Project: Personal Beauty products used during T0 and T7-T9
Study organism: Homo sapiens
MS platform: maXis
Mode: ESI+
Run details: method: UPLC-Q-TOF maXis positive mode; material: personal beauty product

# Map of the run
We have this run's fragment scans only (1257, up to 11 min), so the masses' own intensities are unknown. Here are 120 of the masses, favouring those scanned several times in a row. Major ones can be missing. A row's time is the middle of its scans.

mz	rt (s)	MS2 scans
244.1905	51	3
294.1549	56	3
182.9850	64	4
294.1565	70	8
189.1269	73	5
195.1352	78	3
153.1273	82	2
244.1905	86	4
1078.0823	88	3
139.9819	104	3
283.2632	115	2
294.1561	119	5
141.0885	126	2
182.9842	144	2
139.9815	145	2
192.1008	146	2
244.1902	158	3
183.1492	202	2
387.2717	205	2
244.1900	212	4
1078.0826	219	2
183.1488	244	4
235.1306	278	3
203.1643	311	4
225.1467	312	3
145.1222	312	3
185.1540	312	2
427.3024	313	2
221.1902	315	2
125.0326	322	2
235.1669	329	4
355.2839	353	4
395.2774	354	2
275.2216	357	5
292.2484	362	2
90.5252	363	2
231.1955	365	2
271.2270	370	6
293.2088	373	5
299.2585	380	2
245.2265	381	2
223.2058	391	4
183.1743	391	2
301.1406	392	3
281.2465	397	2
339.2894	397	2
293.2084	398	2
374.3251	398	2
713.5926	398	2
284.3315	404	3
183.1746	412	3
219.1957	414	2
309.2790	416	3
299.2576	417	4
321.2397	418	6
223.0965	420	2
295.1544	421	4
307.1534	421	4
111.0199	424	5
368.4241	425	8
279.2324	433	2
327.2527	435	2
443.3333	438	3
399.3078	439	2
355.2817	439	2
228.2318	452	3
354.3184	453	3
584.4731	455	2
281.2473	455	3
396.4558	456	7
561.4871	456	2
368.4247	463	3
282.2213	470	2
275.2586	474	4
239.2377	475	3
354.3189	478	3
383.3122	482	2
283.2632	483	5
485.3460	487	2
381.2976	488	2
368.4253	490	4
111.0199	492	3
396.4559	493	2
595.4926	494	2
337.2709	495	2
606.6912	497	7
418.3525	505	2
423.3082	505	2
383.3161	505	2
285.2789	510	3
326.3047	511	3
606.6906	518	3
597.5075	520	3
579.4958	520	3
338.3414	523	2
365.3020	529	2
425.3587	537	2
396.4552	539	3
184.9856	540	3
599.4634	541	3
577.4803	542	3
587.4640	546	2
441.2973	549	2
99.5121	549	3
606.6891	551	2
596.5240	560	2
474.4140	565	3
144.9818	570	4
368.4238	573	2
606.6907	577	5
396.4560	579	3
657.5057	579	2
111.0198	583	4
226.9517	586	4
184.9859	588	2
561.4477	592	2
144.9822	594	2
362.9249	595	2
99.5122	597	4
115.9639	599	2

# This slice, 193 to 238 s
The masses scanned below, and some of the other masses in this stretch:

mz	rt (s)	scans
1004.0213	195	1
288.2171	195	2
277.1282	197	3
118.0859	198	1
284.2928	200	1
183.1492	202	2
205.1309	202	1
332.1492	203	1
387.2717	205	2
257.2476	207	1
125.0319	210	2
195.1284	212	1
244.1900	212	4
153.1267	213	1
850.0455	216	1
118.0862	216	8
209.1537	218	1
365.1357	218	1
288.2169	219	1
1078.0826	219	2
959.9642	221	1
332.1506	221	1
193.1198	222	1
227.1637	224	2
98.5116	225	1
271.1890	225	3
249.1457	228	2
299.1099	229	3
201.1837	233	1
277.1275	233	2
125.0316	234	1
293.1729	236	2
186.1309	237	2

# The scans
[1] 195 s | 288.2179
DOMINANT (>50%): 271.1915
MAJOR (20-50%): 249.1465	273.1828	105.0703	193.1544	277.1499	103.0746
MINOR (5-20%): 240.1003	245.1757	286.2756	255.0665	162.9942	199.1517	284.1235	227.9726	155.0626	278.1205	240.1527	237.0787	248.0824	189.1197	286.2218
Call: Best ion formula, uncertain: C15H30NO4+. Some main peaks are unassigned, so the spectrum may be mixed.

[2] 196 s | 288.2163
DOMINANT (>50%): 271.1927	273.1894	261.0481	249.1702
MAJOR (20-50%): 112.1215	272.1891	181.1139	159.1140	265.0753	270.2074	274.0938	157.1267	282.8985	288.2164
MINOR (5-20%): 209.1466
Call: Best ion formula, uncertain: C15H30NO4+. Some main peaks are unassigned, so the spectrum may be mixed.

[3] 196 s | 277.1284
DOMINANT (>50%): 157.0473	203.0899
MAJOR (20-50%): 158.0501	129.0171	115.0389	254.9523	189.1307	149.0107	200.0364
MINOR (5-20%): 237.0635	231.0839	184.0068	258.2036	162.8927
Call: Composition C12H21O7+; not identified further. Some main peaks are unassigned, so the spectrum may be mixed.

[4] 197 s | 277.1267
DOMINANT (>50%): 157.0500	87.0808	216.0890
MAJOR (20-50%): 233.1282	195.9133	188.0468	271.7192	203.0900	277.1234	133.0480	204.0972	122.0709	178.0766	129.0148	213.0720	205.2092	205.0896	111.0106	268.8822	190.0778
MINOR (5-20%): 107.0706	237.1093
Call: Tentatively Triethyl citrate, CCOC(=O)CC(O)(CC(=O)OCC)C(=O)OCC (C12H20O7, [M+H]+). Some main peaks are unassigned, so the spectrum may be mixed.

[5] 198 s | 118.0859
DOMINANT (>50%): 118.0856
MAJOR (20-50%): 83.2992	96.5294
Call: Best ion formula, uncertain: C5H12NO2+. A better scan would help confirm this.

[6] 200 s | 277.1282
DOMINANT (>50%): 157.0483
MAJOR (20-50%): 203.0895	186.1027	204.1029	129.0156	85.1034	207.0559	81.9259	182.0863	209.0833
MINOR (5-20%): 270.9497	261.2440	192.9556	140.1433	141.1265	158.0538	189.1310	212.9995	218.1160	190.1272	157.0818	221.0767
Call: Tentatively Triethyl citrate, CCOC(=O)CC(O)(CC(=O)OCC)C(=O)OCC (C12H20O7, [M+H]+). Some main peaks are unassigned, so the spectrum may be mixed.

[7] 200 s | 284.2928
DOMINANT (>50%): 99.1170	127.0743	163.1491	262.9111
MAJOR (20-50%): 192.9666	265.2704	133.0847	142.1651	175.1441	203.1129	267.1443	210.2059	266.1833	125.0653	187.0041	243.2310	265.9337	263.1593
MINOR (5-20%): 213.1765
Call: Best ion formula, uncertain: C18H38NO+. A better scan would help confirm this. Some main peaks are unassigned, so the spectrum may be mixed.

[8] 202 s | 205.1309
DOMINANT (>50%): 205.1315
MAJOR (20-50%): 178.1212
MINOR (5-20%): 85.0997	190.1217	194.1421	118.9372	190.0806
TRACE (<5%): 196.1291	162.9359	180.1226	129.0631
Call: Best ion formula, uncertain: C10H18N2NaO+. A better scan would help confirm this.

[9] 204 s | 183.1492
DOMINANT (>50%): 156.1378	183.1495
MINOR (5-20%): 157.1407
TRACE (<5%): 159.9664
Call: Likely formula C10H18N2O ([M+H]+, ion C10H19N2O+). A better scan would help confirm this.
Fragment ions:
156.1378 C9H18NO+ loss of HCN
183.1495 precursor

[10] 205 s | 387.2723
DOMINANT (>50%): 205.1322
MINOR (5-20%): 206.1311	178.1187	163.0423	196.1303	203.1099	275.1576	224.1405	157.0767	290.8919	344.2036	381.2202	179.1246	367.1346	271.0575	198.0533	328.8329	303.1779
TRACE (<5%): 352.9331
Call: Appears at about the same time as scan 9, and together they fit one molecule, C10H18N2O, as [M+H]+ there and [2M+Na]+ here. That would make the ion C20H36N4NaO2+.
Fragment ions:
157.0767 C10H9N2+
196.1303 C9H19NNaO2+
303.1779 C14H24N4NaO2+ loss of C6H12

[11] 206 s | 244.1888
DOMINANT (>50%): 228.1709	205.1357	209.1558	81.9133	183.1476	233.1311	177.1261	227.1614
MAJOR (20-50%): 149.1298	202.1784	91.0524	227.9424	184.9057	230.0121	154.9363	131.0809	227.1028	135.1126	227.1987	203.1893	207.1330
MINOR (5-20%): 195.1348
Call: Best ion formula, uncertain: C13H26NO3+. A better scan would help confirm this. Some main peaks are unassigned, so the spectrum may be mixed.

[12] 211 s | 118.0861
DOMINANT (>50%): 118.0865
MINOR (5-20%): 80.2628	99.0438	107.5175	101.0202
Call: Best ion formula, uncertain: C5H12NO2+. A better scan would help confirm this.

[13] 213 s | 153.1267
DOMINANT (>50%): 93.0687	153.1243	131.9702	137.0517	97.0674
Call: Best ion formula, uncertain: C10H17O+.

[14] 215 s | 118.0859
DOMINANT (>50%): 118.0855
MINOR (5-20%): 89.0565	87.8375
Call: Composition C5H12NO2+; not identified further. A better scan would help confirm this.

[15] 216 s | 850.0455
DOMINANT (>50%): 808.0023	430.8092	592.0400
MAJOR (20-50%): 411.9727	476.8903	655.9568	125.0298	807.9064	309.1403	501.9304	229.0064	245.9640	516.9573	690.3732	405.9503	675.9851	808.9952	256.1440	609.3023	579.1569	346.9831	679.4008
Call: Mass differences fit C3H6 to 808.0023. No confident formula. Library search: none.

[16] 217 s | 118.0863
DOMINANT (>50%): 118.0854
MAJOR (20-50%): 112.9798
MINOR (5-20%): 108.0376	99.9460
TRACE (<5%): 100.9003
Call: Best ion formula, uncertain: C5H12NO2+.

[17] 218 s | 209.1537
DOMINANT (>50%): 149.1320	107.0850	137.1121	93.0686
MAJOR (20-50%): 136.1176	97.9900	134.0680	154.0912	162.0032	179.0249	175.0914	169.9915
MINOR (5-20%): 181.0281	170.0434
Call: Best ion formula, uncertain: C13H21O2+. Some main peaks are unassigned, so the spectrum may be mixed.

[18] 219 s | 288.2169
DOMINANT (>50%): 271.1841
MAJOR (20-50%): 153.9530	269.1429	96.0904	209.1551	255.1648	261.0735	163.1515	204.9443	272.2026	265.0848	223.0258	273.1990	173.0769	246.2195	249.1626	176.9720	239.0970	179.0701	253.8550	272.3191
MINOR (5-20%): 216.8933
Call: Best ion formula, uncertain: C15H30NO4+. Some main peaks are unassigned, so the spectrum may be mixed.

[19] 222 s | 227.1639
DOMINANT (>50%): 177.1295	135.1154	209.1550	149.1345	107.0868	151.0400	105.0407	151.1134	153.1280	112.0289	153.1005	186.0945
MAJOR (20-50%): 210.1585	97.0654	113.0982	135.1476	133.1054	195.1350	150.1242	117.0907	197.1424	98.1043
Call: Best ion formula, uncertain: C13H23O3+. Some main peaks are unassigned, so the spectrum may be mixed.

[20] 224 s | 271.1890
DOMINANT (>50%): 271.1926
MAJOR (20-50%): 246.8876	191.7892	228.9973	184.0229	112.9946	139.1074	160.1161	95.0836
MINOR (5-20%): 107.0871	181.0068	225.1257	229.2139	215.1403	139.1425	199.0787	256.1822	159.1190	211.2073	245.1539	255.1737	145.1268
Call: Best ion formula, uncertain: C15H27O4+. A better scan would help confirm this. Some main peaks are unassigned, so the spectrum may be mixed.

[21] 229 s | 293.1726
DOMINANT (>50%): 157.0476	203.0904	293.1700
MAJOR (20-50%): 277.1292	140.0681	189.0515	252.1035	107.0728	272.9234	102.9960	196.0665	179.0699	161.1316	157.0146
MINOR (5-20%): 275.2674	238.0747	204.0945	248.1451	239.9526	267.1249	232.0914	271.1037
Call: Best ion formula, uncertain: C15H26NaO4+. This ion alone may not settle the call. Some main peaks are unassigned, so the spectrum may be mixed.

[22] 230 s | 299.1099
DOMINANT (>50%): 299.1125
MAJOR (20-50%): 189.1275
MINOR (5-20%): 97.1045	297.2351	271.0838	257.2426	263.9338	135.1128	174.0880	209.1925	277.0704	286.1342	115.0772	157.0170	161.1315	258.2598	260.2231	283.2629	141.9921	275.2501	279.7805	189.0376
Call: Composition C12H20NaO7+; not identified further. A better scan would help confirm this.

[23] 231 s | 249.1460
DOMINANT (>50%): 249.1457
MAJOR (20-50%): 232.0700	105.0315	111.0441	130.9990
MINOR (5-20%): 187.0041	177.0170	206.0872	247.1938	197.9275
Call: Best ion formula, uncertain: C13H22NaO3+. This ion alone may not settle the call.

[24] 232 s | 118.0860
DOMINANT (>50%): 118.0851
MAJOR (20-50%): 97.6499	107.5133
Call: Best ion formula, uncertain: C5H12NO2+. A better scan would help confirm this.

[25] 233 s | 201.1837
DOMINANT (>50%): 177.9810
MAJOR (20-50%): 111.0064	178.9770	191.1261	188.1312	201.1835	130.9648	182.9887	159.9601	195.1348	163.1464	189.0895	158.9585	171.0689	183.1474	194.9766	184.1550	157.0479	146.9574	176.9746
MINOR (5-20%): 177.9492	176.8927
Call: Best ion formula, uncertain: C12H25O2+. A better scan would help confirm this. Some main peaks are unassigned, so the spectrum may be mixed.

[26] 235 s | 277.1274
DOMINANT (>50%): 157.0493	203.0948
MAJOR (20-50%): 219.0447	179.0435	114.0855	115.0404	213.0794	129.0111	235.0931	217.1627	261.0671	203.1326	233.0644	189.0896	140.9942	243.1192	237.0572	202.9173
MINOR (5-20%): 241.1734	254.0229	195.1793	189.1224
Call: [M+H]+ of C12H20O7, probably Triethyl citrate, CCOC(=O)CC(O)(CC(=O)OCC)C(=O)OCC. Some main peaks are unassigned, so the spectrum may be mixed.

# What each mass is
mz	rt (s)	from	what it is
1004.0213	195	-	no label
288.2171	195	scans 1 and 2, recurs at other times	tentatively C15H30NO4+ (the spectrum may be mixed) (perhaps background, or a peak's tail)
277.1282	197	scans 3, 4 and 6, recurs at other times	tentatively Triethyl citrate, C12H20O7 [M+H]+ (the spectrum may be mixed), usually a lab contaminant (perhaps background, or a peak's tail)
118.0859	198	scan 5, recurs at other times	tentatively C5H12NO2+ (perhaps background, or a peak's tail)
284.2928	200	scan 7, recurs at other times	tentatively C18H38NO+ (the spectrum may be mixed) (perhaps background, or a peak's tail)
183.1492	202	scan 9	probably C10H18N2O [M+H]+
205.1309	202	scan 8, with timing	probably [M+Na]+ of the molecule that gives 183.1492 (C10H18N2O)
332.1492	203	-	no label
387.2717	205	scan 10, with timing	probably [2M+Na]+ of the molecule that gives 183.1492 (C10H18N2O)
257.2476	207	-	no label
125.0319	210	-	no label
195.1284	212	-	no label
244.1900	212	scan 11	tentatively C13H26NO3+ (the spectrum may be mixed)
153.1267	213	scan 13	tentatively C10H17O+
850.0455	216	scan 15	no label
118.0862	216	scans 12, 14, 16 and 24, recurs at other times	tentatively C5H12NO2+ (perhaps background, or a peak's tail)
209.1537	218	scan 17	tentatively C13H21O2+ (the spectrum may be mixed)
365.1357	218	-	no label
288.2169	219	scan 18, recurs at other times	tentatively C15H30NO4+ (the spectrum may be mixed) (perhaps background, or a peak's tail)
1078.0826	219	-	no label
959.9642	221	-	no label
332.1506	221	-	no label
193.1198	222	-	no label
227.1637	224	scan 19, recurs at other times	tentatively C13H23O3+ (the spectrum may be mixed) (perhaps background, or a peak's tail)
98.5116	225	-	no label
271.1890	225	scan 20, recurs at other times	tentatively C15H27O4+ (the spectrum may be mixed) (perhaps background, or a peak's tail)
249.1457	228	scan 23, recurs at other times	tentatively C13H22NaO3+ (perhaps background, or a peak's tail)
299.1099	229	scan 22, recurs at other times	probably C12H20NaO7+ (perhaps background, or a peak's tail)
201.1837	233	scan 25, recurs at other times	tentatively C12H25O2+ (the spectrum may be mixed) (perhaps background, or a peak's tail)
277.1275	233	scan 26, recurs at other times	likely Triethyl citrate, C12H20O7 [M+H]+ (the spectrum may be mixed), usually a lab contaminant (perhaps background, or a peak's tail)
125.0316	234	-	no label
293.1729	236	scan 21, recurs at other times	tentatively C15H26NaO4+ (the spectrum may be mixed) (perhaps background, or a peak's tail)
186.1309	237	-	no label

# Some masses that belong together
- At 202 s, 3 masses probably come from one molecule, C10H18N2O: 183.1492 [M+H]+, 205.1309 [M+Na]+ and 387.2717 [2M+Na]+.